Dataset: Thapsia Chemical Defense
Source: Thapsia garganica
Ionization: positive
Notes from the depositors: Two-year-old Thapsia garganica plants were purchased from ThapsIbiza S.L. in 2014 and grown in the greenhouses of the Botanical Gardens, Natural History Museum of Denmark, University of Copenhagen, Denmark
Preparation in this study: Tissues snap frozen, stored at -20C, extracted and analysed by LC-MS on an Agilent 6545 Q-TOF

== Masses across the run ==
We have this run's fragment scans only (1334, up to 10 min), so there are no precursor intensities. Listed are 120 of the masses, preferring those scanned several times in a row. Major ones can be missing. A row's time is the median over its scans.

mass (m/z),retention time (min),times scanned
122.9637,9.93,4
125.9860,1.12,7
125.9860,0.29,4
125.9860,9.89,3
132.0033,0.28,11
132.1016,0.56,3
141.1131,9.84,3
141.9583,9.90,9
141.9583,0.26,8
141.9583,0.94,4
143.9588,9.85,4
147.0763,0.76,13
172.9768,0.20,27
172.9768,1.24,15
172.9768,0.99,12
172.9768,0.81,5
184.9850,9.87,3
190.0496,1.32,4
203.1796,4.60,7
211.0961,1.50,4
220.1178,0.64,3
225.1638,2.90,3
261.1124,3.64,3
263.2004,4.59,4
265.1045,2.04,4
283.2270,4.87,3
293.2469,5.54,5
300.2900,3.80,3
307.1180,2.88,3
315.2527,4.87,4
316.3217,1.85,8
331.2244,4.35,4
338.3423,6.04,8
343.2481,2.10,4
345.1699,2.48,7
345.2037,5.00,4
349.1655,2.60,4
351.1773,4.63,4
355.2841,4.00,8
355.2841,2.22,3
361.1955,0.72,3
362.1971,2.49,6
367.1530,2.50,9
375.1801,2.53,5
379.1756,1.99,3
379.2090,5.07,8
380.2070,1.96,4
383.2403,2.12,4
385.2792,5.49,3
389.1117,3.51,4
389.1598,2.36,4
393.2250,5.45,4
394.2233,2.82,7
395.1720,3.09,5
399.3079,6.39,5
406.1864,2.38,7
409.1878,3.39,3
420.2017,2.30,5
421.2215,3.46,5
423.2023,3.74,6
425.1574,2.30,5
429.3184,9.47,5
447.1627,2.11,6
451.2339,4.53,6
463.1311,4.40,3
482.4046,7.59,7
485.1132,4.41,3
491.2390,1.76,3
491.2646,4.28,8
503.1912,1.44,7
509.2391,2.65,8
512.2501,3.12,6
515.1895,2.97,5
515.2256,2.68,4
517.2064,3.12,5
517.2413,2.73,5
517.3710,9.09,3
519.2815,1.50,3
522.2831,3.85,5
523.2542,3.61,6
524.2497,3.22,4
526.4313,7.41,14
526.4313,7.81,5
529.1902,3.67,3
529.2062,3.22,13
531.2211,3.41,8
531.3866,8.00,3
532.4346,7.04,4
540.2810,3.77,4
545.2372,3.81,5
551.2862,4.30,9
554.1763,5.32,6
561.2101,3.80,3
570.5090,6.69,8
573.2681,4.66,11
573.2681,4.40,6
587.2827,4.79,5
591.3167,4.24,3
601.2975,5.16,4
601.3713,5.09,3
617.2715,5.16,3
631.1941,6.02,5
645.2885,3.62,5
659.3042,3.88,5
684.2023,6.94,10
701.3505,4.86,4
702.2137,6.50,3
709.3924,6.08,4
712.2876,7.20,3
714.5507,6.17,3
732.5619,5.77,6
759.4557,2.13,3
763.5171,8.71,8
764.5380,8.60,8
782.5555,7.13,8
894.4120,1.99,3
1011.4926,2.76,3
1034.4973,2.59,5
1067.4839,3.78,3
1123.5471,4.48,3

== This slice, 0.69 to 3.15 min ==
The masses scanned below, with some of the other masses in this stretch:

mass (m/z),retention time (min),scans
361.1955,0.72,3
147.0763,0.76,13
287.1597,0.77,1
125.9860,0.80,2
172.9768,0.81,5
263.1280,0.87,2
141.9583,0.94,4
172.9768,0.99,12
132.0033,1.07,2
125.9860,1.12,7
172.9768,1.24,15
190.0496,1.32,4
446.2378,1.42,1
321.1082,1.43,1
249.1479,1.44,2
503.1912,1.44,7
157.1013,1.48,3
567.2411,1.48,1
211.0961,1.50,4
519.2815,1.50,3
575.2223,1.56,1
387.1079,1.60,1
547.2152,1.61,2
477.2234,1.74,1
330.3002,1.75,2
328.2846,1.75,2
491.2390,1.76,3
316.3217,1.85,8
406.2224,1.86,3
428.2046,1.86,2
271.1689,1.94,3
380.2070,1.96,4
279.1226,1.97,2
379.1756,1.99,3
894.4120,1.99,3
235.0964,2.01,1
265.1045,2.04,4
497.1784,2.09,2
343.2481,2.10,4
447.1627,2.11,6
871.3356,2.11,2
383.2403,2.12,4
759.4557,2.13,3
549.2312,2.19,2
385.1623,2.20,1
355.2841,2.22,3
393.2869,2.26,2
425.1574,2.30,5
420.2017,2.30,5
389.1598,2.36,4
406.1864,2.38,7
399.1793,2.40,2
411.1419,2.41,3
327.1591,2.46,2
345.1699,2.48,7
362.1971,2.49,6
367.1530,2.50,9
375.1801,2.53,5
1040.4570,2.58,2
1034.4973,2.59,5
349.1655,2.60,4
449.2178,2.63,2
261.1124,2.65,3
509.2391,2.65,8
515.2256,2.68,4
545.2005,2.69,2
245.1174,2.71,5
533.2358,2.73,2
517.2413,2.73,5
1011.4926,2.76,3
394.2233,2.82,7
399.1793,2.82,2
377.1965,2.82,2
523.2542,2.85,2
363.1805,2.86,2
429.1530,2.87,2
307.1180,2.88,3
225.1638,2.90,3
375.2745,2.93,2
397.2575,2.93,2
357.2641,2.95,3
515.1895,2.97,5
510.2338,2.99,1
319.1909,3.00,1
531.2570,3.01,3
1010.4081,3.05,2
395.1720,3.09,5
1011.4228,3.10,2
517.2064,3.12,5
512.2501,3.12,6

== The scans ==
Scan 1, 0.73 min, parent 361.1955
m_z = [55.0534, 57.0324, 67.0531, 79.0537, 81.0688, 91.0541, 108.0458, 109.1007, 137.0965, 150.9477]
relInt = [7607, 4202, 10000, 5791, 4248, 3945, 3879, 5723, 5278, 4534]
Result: Fragments with one fitting formula: 109.1007 C8H13+, 81.0688 C6H9+, 79.0537 C6H7+, 67.0531 C5H7+, 55.0534 C4H7+.

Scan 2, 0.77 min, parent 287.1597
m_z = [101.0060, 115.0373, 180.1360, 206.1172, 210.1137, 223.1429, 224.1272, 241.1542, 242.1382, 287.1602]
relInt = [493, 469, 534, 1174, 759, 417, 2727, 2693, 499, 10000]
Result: Fragment formulas: 242.1382 C12H20NO4+, 241.1542 C12H21N2O3+, 224.1272 C12H18NO3+, 206.1172 C12H16NO2+. Best ion formula, uncertain: C13H23N2O5+. Likely class: Carboxylic acids and derivatives.

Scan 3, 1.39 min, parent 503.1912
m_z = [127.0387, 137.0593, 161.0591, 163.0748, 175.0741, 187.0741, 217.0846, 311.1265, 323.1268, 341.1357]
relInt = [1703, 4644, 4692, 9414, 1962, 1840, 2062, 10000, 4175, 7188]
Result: Fragment formulas: 311.1265 C19H19O4+, 163.0748 C10H11O2+. The ion is C26H31O10+.

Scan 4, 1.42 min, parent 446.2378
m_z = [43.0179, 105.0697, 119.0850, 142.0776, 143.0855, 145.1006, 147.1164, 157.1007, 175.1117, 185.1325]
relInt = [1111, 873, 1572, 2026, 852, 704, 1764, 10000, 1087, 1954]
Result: Peaks explained: 185.1325 C14H17+, 157.1007 C12H13+, 147.1164 C11H15+. C21H36NO9+; most likely C21H32O9 as [M+NH4]+. No structure assigned.

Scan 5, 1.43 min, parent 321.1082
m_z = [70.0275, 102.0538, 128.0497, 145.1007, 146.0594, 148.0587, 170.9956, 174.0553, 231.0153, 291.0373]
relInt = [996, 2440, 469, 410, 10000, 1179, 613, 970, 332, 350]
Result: Fragments: 146.0594 C9H8NO+, 128.0497 C9H6N+, 102.0538 C4H8NO2+, 70.0275 C3H4NO+. C15H17N2O6+; most likely C15H16N2O6 as [M+H]+. No structure assigned. Likely class: Carboxylic acids and derivatives.
Possible structures for C15H16N2O6 [M+H]+ (probability): COC(=O)CC(NC(=O)CC1C(=O)Nc2ccccc21)C(=O)O (33%); not listed (67%)

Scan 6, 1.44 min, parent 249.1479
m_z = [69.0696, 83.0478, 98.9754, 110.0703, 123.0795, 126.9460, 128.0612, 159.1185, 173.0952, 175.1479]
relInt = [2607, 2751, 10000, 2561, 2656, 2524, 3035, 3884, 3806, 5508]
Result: Precursor loses C2H2O3 to 175.1479. Fragments: 175.1479 C13H19+, 173.0952 C12H13O+, 83.0478 C5H7O+. C15H21O3+; most likely C15H20O3 as [M+H]+. No structure assigned.
Possible structures for C15H20O3 [M+H]+ (probability): parthenolide, C=C1C(=O)OC2C1CCC(C)=CCCC1(C)OC21 (26%); CC1=C2CCC(C)C3CCC(=O)C3(C)C2OC1=O (5%); not listed (69%)

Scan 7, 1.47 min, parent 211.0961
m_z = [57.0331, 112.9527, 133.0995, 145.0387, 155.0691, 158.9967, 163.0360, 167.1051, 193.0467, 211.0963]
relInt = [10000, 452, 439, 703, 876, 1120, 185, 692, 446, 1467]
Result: Fragments: 167.1051 C10H15O2+, 155.0691 C8H11O3+, 57.0331 C3H5O+. C11H15O4+; most likely C11H14O4 as [M+H]+. No structure assigned. Likely class: Organooxygen compounds.
Possible structures for C11H14O4 [M+H]+ (probability): Propiosyringone, CCC(=O)c1cc(OC)c(O)c(OC)c1 (48%); not listed (52%)

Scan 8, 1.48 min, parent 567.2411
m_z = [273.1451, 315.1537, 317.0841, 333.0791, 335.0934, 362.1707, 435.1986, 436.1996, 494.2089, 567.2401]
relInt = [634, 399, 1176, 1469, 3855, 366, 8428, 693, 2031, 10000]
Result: Fragment formulas: 335.0934 C11H20NaO10+, 315.1537 C17H24NaO4+, 273.1451 C15H22NaO3+. C26H40NaO12+; most likely C26H40O12 as [M+Na]+. No structure assigned.

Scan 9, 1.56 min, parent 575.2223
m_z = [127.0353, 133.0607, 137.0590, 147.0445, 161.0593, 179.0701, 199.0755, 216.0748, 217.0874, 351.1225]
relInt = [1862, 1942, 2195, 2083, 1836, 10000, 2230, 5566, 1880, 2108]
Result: Unassigned.

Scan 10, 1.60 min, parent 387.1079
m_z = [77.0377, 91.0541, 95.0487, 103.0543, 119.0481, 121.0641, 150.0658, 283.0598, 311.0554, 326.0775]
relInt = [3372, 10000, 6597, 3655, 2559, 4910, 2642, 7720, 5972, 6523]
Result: Best ion formula, uncertain: C20H19O8+.
Possible structures for C20H18O8 [M+H]+ (probability): COc1cc(C=C(Oc2ccc(C=CC(=O)O)cc2OC)C(=O)O)ccc1O (14%); 2,3-dihydroxy-2,3-bis(4-methylbenzoyl)butanedioic acid, Cc1ccc(C(=O)C(O)(C(=O)O)C(O)(C(=O)O)C(=O)c2ccc(C)cc2)cc1 (10%); not listed (76%)

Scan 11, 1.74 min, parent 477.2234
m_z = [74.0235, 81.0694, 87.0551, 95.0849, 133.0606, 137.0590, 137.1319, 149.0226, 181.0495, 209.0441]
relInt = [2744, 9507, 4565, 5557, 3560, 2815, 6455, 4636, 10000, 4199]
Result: Peaks explained: 181.0495 C9H9O4+, 137.1319 C10H17+, 95.0849 C7H11+, 81.0694 C6H9+. The ion is C24H33N2O8+. Likely class: Carboxylic acids and derivatives.

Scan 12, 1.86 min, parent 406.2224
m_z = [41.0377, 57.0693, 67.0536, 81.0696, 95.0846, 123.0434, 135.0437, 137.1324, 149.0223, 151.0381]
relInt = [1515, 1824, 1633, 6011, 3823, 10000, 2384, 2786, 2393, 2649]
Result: Assigned ions: 151.0381 C8H7O3+, 149.0223 C8H5O3+, 137.1324 C10H17+, 123.0434 C7H7O2+, 95.0846 C7H11+, 81.0696 C6H9+. C22H32NO6+; most likely C22H31NO6 as [M+H]+. No structure assigned. Likely class: Prenol lipids.

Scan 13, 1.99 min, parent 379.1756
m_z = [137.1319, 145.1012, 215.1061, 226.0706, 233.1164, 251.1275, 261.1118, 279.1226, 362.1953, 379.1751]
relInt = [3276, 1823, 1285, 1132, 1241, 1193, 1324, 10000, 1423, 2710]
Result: Fragments: 279.1226 C15H19O5+, 145.1012 C11H13+, 137.1319 C10H17+. C20H27O7+; most likely C20H26O7 as [M+H]+. No structure assigned.

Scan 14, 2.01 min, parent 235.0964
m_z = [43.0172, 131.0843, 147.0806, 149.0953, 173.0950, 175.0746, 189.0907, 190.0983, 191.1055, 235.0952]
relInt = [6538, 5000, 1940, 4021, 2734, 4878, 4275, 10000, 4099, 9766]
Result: Fragment formulas: 191.1055 C12H15O2+, 189.0907 C12H13O2+, 175.0746 C11H11O2+, 149.0953 C10H13O+, 131.0843 C10H11+, 43.0172 C2H3O+. The ion is C13H15O4+.

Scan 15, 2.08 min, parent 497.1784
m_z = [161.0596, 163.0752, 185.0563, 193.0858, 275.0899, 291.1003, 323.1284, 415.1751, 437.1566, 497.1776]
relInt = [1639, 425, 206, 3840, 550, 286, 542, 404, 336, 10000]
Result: Assigned ions: 275.0899 C15H15O5+, 193.0858 C11H13O3+, 163.0752 C10H11O2+, 161.0596 C10H9O2+. C25H30NaO9+; most likely C25H30O9 as [M+Na]+. No structure assigned.
Possible structures for C25H30O9 [M+Na]+ (probability): COc1cc(C(OC)C(COC(C)=O)Oc2ccc(C=CCOC(C)=O)cc2OC)ccc1O (in silico) (6%); COCC=Cc1ccc(OC(COC(C)=O)C(OC(C)=O)c2ccc(O)c(OC)c2)c(OC)c1 (in silico) (3%); COc1ccc(C(OC(C)=O)C(COC(C)=O)Oc2ccc(C(C)OC(C)=O)cc2)cc1OC (3%); not listed (88%)

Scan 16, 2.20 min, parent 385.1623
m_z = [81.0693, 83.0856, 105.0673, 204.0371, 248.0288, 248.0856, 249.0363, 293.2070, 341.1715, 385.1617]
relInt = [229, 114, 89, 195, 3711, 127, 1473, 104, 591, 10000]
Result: Assigned product ions: 341.1715 C19H26NaO4+, 249.0363 C10H10NaO6+. C20H26NaO6+; most likely C20H26O6 as [M+Na]+. No structure assigned.

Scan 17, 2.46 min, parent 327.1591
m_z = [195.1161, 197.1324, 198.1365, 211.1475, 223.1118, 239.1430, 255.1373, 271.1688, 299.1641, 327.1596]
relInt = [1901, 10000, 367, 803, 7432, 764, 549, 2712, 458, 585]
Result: Fragments: 271.1688 C18H23O2+, 223.1118 C16H15O+, 197.1324 C15H17+, 195.1161 C15H15+. Best ion formula, uncertain: C20H23O4+.

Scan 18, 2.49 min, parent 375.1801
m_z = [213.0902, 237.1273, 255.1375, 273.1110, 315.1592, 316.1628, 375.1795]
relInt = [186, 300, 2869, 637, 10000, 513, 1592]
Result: Assigned ions: 315.1592 C19H23O4+, 273.1110 C16H17O4+, 255.1375 C17H19O2+. C21H27O6+; most likely C21H26O6 as [M+H]+. No structure assigned.

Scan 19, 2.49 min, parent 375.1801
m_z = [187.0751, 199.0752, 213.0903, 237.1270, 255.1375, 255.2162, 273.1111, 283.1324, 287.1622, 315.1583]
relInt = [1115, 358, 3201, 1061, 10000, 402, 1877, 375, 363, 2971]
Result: Fragment formulas: 255.1375 C17H19O2+, 213.0903 C14H13O2+. C21H27O6+; most likely C21H26O6 as [M+H]+. No structure assigned.

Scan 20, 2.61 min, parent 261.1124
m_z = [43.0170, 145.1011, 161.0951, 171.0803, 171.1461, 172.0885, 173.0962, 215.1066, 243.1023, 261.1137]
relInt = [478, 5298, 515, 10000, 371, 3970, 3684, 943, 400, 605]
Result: Peaks explained: 173.0962 C12H13O+, 171.0803 C12H11O+, 145.1011 C11H13+. The ion is C15H17O4+. Possibly formed in the source.

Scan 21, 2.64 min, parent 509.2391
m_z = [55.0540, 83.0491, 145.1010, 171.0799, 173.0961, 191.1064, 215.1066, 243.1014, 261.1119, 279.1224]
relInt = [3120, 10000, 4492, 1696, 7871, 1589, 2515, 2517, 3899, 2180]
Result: Fragment formulas: 261.1119 C15H17O4+, 173.0961 C12H13O+, 145.1010 C11H13+, 83.0491 C5H7O+. [M+H]+ of C26H36O10. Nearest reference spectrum Nortrilobolide, CC=C(C)C(=O)OC1CC2C(=C1C)C1OC(=O)C(C)(O)C1(O)C(OC(=O)CCC)CC2(C)OC(C)=O; the fit is partial, so an isomer is as likely. (Organic acids and derivatives / Carboxylic acids and derivatives)

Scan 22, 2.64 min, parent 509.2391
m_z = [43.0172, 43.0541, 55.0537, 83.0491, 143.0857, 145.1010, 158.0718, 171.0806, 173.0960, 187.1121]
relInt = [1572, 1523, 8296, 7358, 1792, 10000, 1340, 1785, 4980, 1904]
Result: Fragments: 173.0960 C12H13O+, 145.1010 C11H13+, 83.0491 C5H7O+. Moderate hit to Nortrilobolide, CC=C(C)C(=O)OC1CC2C(=C1C)C1OC(=O)C(C)(O)C1(O)C(OC(=O)CCC)CC2(C)OC(C)=O; C26H36O10 as [M+H]+. The formula is firmer than the structure.

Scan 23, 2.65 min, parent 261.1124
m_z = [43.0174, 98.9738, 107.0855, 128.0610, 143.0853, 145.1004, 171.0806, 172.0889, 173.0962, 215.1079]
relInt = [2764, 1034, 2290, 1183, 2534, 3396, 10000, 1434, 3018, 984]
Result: Assigned product ions: 173.0962 C12H13O+, 171.0806 C12H11O+, 145.1004 C11H13+, 43.0174 C2H3O+. The ion is C15H17O4+. Possibly formed in the source.

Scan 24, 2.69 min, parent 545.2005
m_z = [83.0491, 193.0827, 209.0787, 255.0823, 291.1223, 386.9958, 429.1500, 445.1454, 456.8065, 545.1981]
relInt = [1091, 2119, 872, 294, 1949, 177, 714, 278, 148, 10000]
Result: C26H34NaO11+; most likely C26H34O11 as [M+Na]+. No structure assigned.
Possible structures for C26H34O11 [M+Na]+ (probability): CC=C(C)C(=O)OC(c1cc(OC)c2c(c1)OCO2)C(C)OC(=O)C(C)(O)C(C)OC(=O)C1(C)OC1C (43%); COc1cc(C(OC(=O)C(C)(O)C(C)OC(=O)C=C(C)C)C(C)OC(=O)C2(C)OC2C)cc2c1OCO2 (6%); CC=C(C)C(=O)OC(C)C(C)(O)C(=O)OC(c1cc(OC)c2c(c1)OCO2)C(C)OC(=O)C1(C)OC1C (5%); not listed (46%)

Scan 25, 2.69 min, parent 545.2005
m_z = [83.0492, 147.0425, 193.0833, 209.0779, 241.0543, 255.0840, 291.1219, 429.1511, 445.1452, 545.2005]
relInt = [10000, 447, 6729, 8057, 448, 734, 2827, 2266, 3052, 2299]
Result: Peaks explained: 291.1219 C16H19O5+, 209.0779 C9H14NaO4+, 193.0833 C9H14NaO3+, 83.0492 C5H7O+. C26H34NaO11+; most likely C26H34O11 as [M+Na]+. No structure assigned. Likely class: Benzodioxoles.
Possible structures for C26H34O11 [M+Na]+ (probability): CC=C(C)C(=O)OC(c1cc(OC)c2c(c1)OCO2)C(C)OC(=O)C(C)(O)C(C)OC(=O)C1(C)OC1C (43%); COc1cc(C(OC(=O)C(C)(O)C(C)OC(=O)C=C(C)C)C(C)OC(=O)C2(C)OC2C)cc2c1OCO2 (6%); CC=C(C)C(=O)OC(C)C(C)(O)C(=O)OC(c1cc(OC)c2c(c1)OCO2)C(C)OC(=O)C1(C)OC1C (5%); not listed (46%)

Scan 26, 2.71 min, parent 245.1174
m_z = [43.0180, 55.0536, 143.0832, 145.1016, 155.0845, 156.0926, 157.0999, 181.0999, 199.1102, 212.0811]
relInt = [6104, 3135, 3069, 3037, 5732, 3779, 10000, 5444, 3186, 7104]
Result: Peaks explained: 181.0999 C14H13+, 157.0999 C12H13+, 155.0845 C12H11+, 43.0180 C2H3O+. The ion is C15H17O3+.

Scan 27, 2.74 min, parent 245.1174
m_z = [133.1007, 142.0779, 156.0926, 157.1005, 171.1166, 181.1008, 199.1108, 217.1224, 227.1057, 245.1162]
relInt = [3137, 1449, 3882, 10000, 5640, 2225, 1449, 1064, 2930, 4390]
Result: Assigned ions: 171.1166 C13H15+, 157.1005 C12H13+. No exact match. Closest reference: 3-hydroxy-3,5a,9-trimethyl-3a,4,5,9b-tetrahydrobenzo[g][1]benzofuran-2,8-dione, CC1=C2C3OC(=O)C(C)(O)C3CCC2(C)C=CC1=O ([M+H]+ 263.1278), shifted by -18.0106 (-H2O). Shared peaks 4, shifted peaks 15. That gives C15H17O3+. The formula is firmer than the structure.

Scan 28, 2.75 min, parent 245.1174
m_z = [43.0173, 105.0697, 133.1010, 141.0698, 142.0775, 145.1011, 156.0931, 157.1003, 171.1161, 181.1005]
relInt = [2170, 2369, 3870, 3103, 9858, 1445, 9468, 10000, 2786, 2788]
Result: Fragments: 157.1003 C12H13+, 141.0698 C11H9+, 133.1010 C10H13+. The ion is C15H17O3+.

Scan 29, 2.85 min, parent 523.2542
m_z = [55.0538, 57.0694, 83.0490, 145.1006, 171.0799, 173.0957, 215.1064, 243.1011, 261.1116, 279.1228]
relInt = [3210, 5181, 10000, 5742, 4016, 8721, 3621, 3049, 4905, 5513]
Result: Assigned product ions: 279.1228 C15H19O5+, 261.1116 C15H17O4+, 173.0957 C12H13O+, 171.0799 C12H11O+, 145.1006 C11H13+, 83.0490 C5H7O+. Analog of Nortrilobolide (CC=C(C)C(=O)OC1CC2C(=C1C)C1OC(=O)C(C)(O)C1(O)C(OC(=O)CCC)CC2(C)OC(C)=O); mass difference +14.0157, +CH2. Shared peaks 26, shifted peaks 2. So [M+H]+ of C27H38O10. Treat the relationship as a lead only.

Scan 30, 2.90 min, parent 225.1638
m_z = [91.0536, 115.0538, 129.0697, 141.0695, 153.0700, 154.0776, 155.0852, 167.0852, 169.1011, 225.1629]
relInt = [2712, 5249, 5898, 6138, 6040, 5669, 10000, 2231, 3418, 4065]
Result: Fragments: 155.0852 C12H11+, 153.0700 C12H9+, 141.0695 C11H9+, 129.0697 C10H9+. The ion is C17H21+.

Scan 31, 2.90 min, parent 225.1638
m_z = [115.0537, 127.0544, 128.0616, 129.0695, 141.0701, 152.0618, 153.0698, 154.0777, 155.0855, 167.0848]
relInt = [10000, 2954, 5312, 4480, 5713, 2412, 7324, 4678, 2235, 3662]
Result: Fragment formulas: 153.0698 C12H9+, 141.0701 C11H9+, 129.0695 C10H9+, 115.0537 C9H7+. The ion is C17H21+.

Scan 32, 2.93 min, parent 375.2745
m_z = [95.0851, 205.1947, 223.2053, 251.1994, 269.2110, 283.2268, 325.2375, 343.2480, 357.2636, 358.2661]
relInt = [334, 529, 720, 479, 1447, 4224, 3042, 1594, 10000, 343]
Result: Assigned product ions: 357.2636 C20H37O5+, 343.2480 C19H35O5+, 325.2375 C19H33O4+, 283.2268 C17H31O3+, 269.2110 C16H29O3+, 223.2053 C15H27O+. C20H39O6+; most likely C20H38O6 as [M+H]+. No structure assigned.
Possible structures for C20H38O6 [M+H]+ (probability): COC(=O)CCCCCCCCCCCCCCC(=O)OCC(O)CO (in silico) (20%); not listed (80%)

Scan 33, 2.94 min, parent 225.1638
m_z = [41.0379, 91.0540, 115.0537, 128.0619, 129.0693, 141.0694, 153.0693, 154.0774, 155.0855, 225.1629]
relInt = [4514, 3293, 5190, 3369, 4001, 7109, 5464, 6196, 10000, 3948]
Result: Assigned ions: 155.0855 C12H11+, 153.0693 C12H9+, 141.0694 C11H9+. The ion is C17H21+.

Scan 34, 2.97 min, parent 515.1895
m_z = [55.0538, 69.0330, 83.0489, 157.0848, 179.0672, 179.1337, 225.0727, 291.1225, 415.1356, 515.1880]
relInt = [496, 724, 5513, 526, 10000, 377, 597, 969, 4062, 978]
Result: Peaks explained: 291.1225 C16H19O5+, 225.0727 C9H14NaO5+, 179.0672 C8H12NaO3+, 157.0848 C8H13O3+, 83.0489 C5H7O+, 69.0330 C4H5O+. C25H32NaO10+; most likely C25H32O10 as [M+Na]+. No structure assigned.

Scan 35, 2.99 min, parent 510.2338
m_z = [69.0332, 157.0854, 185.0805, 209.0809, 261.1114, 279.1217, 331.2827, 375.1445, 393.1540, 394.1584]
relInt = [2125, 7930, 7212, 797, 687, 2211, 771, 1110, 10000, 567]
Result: Comes out with scan 34, and together they fit one molecule, C25H32O10, as [M+Na]+ there and [M+NH4]+ here. So this ion is probably C25H36NO10+.

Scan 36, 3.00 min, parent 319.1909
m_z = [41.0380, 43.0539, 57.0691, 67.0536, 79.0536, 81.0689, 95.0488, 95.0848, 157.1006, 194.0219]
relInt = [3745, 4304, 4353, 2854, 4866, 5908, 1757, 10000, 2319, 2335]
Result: Assigned product ions: 95.0848 C7H11+, 81.0689 C6H9+. Best ion formula, uncertain: C19H27O4+.

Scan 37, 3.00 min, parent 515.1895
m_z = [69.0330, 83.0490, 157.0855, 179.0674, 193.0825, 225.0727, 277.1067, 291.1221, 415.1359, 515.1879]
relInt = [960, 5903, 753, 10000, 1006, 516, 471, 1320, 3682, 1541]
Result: Fragments: 291.1221 C16H19O5+, 193.0825 C9H14NaO3+, 179.0674 C8H12NaO3+, 83.0490 C5H7O+. C25H32NaO10+; most likely C25H32O10 as [M+Na]+. No structure assigned.

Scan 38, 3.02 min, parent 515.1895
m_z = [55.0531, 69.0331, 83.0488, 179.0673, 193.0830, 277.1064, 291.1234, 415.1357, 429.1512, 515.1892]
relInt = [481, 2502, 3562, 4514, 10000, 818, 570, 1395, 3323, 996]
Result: Assigned product ions: 193.0830 C9H14NaO3+, 179.0673 C8H12NaO3+. C25H32NaO10+; most likely C25H32O10 as [M+Na]+. No structure assigned.

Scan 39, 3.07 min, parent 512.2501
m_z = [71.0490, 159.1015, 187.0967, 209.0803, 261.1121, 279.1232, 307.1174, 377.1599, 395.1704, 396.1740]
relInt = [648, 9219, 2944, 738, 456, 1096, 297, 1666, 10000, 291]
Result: Assigned product ions: 261.1121 C15H17O4+, 209.0803 C11H13O4+, 187.0967 C9H15O4+, 159.1015 C8H15O3+, 71.0490 C4H7O+. The ion is C25H38NO10+. Likely class: Benzodioxoles.

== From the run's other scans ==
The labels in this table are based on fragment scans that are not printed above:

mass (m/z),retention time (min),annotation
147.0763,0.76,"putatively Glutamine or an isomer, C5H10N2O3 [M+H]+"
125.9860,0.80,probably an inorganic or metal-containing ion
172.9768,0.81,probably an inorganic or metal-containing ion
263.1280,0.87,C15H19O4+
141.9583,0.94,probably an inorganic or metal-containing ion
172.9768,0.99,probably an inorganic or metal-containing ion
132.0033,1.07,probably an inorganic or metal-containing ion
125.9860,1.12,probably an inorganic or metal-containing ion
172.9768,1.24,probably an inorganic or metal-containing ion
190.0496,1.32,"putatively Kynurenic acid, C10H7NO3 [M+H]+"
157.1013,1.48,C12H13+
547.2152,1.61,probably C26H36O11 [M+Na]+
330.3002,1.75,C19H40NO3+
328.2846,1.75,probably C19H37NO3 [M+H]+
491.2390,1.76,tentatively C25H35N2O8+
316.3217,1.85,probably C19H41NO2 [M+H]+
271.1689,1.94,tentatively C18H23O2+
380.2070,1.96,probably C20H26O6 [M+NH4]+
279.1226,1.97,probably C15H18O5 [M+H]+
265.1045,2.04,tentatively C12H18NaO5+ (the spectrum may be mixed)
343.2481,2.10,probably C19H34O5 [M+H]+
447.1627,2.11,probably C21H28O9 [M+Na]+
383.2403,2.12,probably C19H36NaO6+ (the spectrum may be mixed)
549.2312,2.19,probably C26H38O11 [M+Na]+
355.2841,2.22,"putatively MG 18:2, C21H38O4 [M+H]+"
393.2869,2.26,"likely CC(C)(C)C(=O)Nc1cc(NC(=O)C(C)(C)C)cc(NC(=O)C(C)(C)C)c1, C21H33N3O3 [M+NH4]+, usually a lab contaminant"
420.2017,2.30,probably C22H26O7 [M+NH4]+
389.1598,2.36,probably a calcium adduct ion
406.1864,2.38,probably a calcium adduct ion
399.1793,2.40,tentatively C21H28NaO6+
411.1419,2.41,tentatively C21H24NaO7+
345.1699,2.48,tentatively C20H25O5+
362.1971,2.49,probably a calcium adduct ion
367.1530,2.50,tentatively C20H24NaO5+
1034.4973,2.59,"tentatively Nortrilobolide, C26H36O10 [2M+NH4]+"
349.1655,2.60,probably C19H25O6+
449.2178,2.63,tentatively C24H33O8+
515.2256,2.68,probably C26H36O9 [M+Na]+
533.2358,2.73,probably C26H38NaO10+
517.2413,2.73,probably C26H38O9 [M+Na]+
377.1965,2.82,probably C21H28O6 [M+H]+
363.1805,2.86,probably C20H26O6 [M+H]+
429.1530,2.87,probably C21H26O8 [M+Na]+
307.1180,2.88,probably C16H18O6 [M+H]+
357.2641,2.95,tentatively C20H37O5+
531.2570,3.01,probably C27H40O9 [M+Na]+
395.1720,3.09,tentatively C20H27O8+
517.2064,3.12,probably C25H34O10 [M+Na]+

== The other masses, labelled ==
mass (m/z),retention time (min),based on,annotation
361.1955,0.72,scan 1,no label
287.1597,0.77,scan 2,tentatively C13H23N2O5+
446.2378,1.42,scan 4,probably C21H32O9 [M+NH4]+
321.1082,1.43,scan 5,probably C15H16N2O6 [M+H]+
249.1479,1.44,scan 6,probably C15H20O3 [M+H]+
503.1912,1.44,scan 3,C26H31O10+
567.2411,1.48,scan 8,probably C26H40O12 [M+Na]+
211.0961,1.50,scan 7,probably C11H14O4 [M+H]+
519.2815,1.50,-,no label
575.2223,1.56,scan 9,no label
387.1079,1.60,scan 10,tentatively C20H19O8+
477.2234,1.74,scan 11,C24H33N2O8+
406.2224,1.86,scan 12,probably C22H31NO6 [M+H]+
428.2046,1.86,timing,probably [M+Na]+ of the molecule that gives 406.2224 (C22H31NO6)
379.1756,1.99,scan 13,probably C20H26O7 [M+H]+
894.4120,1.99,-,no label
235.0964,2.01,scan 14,C13H15O4+
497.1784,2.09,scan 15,probably C25H30O9 [M+Na]+
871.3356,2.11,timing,probably [2M+Na]+ of the molecule that gives 447.1627 (C21H28O9)
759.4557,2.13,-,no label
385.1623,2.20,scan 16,probably C20H26O6 [M+Na]+
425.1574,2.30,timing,probably [M+Na]+ of the molecule that gives 420.2017 (C22H26O7)
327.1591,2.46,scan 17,tentatively C20H23O4+
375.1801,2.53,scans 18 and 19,probably C21H26O6 [M+H]+
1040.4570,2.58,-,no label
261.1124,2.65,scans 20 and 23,C15H17O4+
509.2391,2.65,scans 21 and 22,"tentatively Nortrilobolide or an isomer, C26H36O10 [M+H]+"
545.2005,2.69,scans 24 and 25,probably C26H34O11 [M+Na]+
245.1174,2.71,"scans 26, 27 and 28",C15H17O3+
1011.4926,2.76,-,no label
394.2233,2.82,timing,probably [M+NH4]+ of the molecule that gives 377.1965 (C21H28O6)
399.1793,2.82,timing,probably [M+Na]+ of the molecule that gives 377.1965 (C21H28O6)
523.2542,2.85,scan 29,probably C27H38O10 [M+H]+
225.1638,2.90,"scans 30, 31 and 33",C17H21+
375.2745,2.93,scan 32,probably C20H38O6 [M+H]+
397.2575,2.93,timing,probably [M+Na]+ of the molecule that gives 375.2745 (C20H38O6)
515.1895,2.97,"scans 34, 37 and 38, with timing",probably [M+Na]+ of the molecule that gives 510.2338 (C25H32O10)
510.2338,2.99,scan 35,probably C25H32O10 [M+NH4]+
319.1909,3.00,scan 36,tentatively C19H27O4+
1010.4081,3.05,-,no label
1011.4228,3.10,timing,probably [2M+Na]+ of the molecule that gives 517.2064 (C25H34O10)
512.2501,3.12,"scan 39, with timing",probably [M+NH4]+ of the molecule that gives 517.2064 (C25H34O10)

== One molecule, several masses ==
- At 1.86 min, 2 masses probably come from one molecule, C22H31NO6: 406.2224 [M+H]+ and 428.2046 [M+Na]+.
- At 2.11 min, 2 masses probably come from one molecule, C21H28O9: 447.1627 [M+Na]+ and 871.3356 [2M+Na]+.
- At 2.30 min, 2 masses probably come from one molecule, C22H26O7: 420.2017 [M+NH4]+ and 425.1574 [M+Na]+.
- At 2.82 min, 3 masses probably come from one molecule, C21H28O6: 377.1965 [M+H]+, 399.1793 [M+Na]+ and 394.2233 [M+NH4]+.
- At 2.93 min, 2 masses probably come from one molecule, C20H38O6: 375.2745 [M+H]+ and 397.2575 [M+Na]+.
- At 2.99 min, 2 masses probably come from one molecule, C25H32O10: 510.2338 [M+NH4]+ and 515.1895 [M+Na]+.
- At 3.12 min, 3 masses probably come from one molecule, C25H34O10: 517.2064 [M+Na]+, 512.2501 [M+NH4]+ and 1011.4228 [2M+Na]+.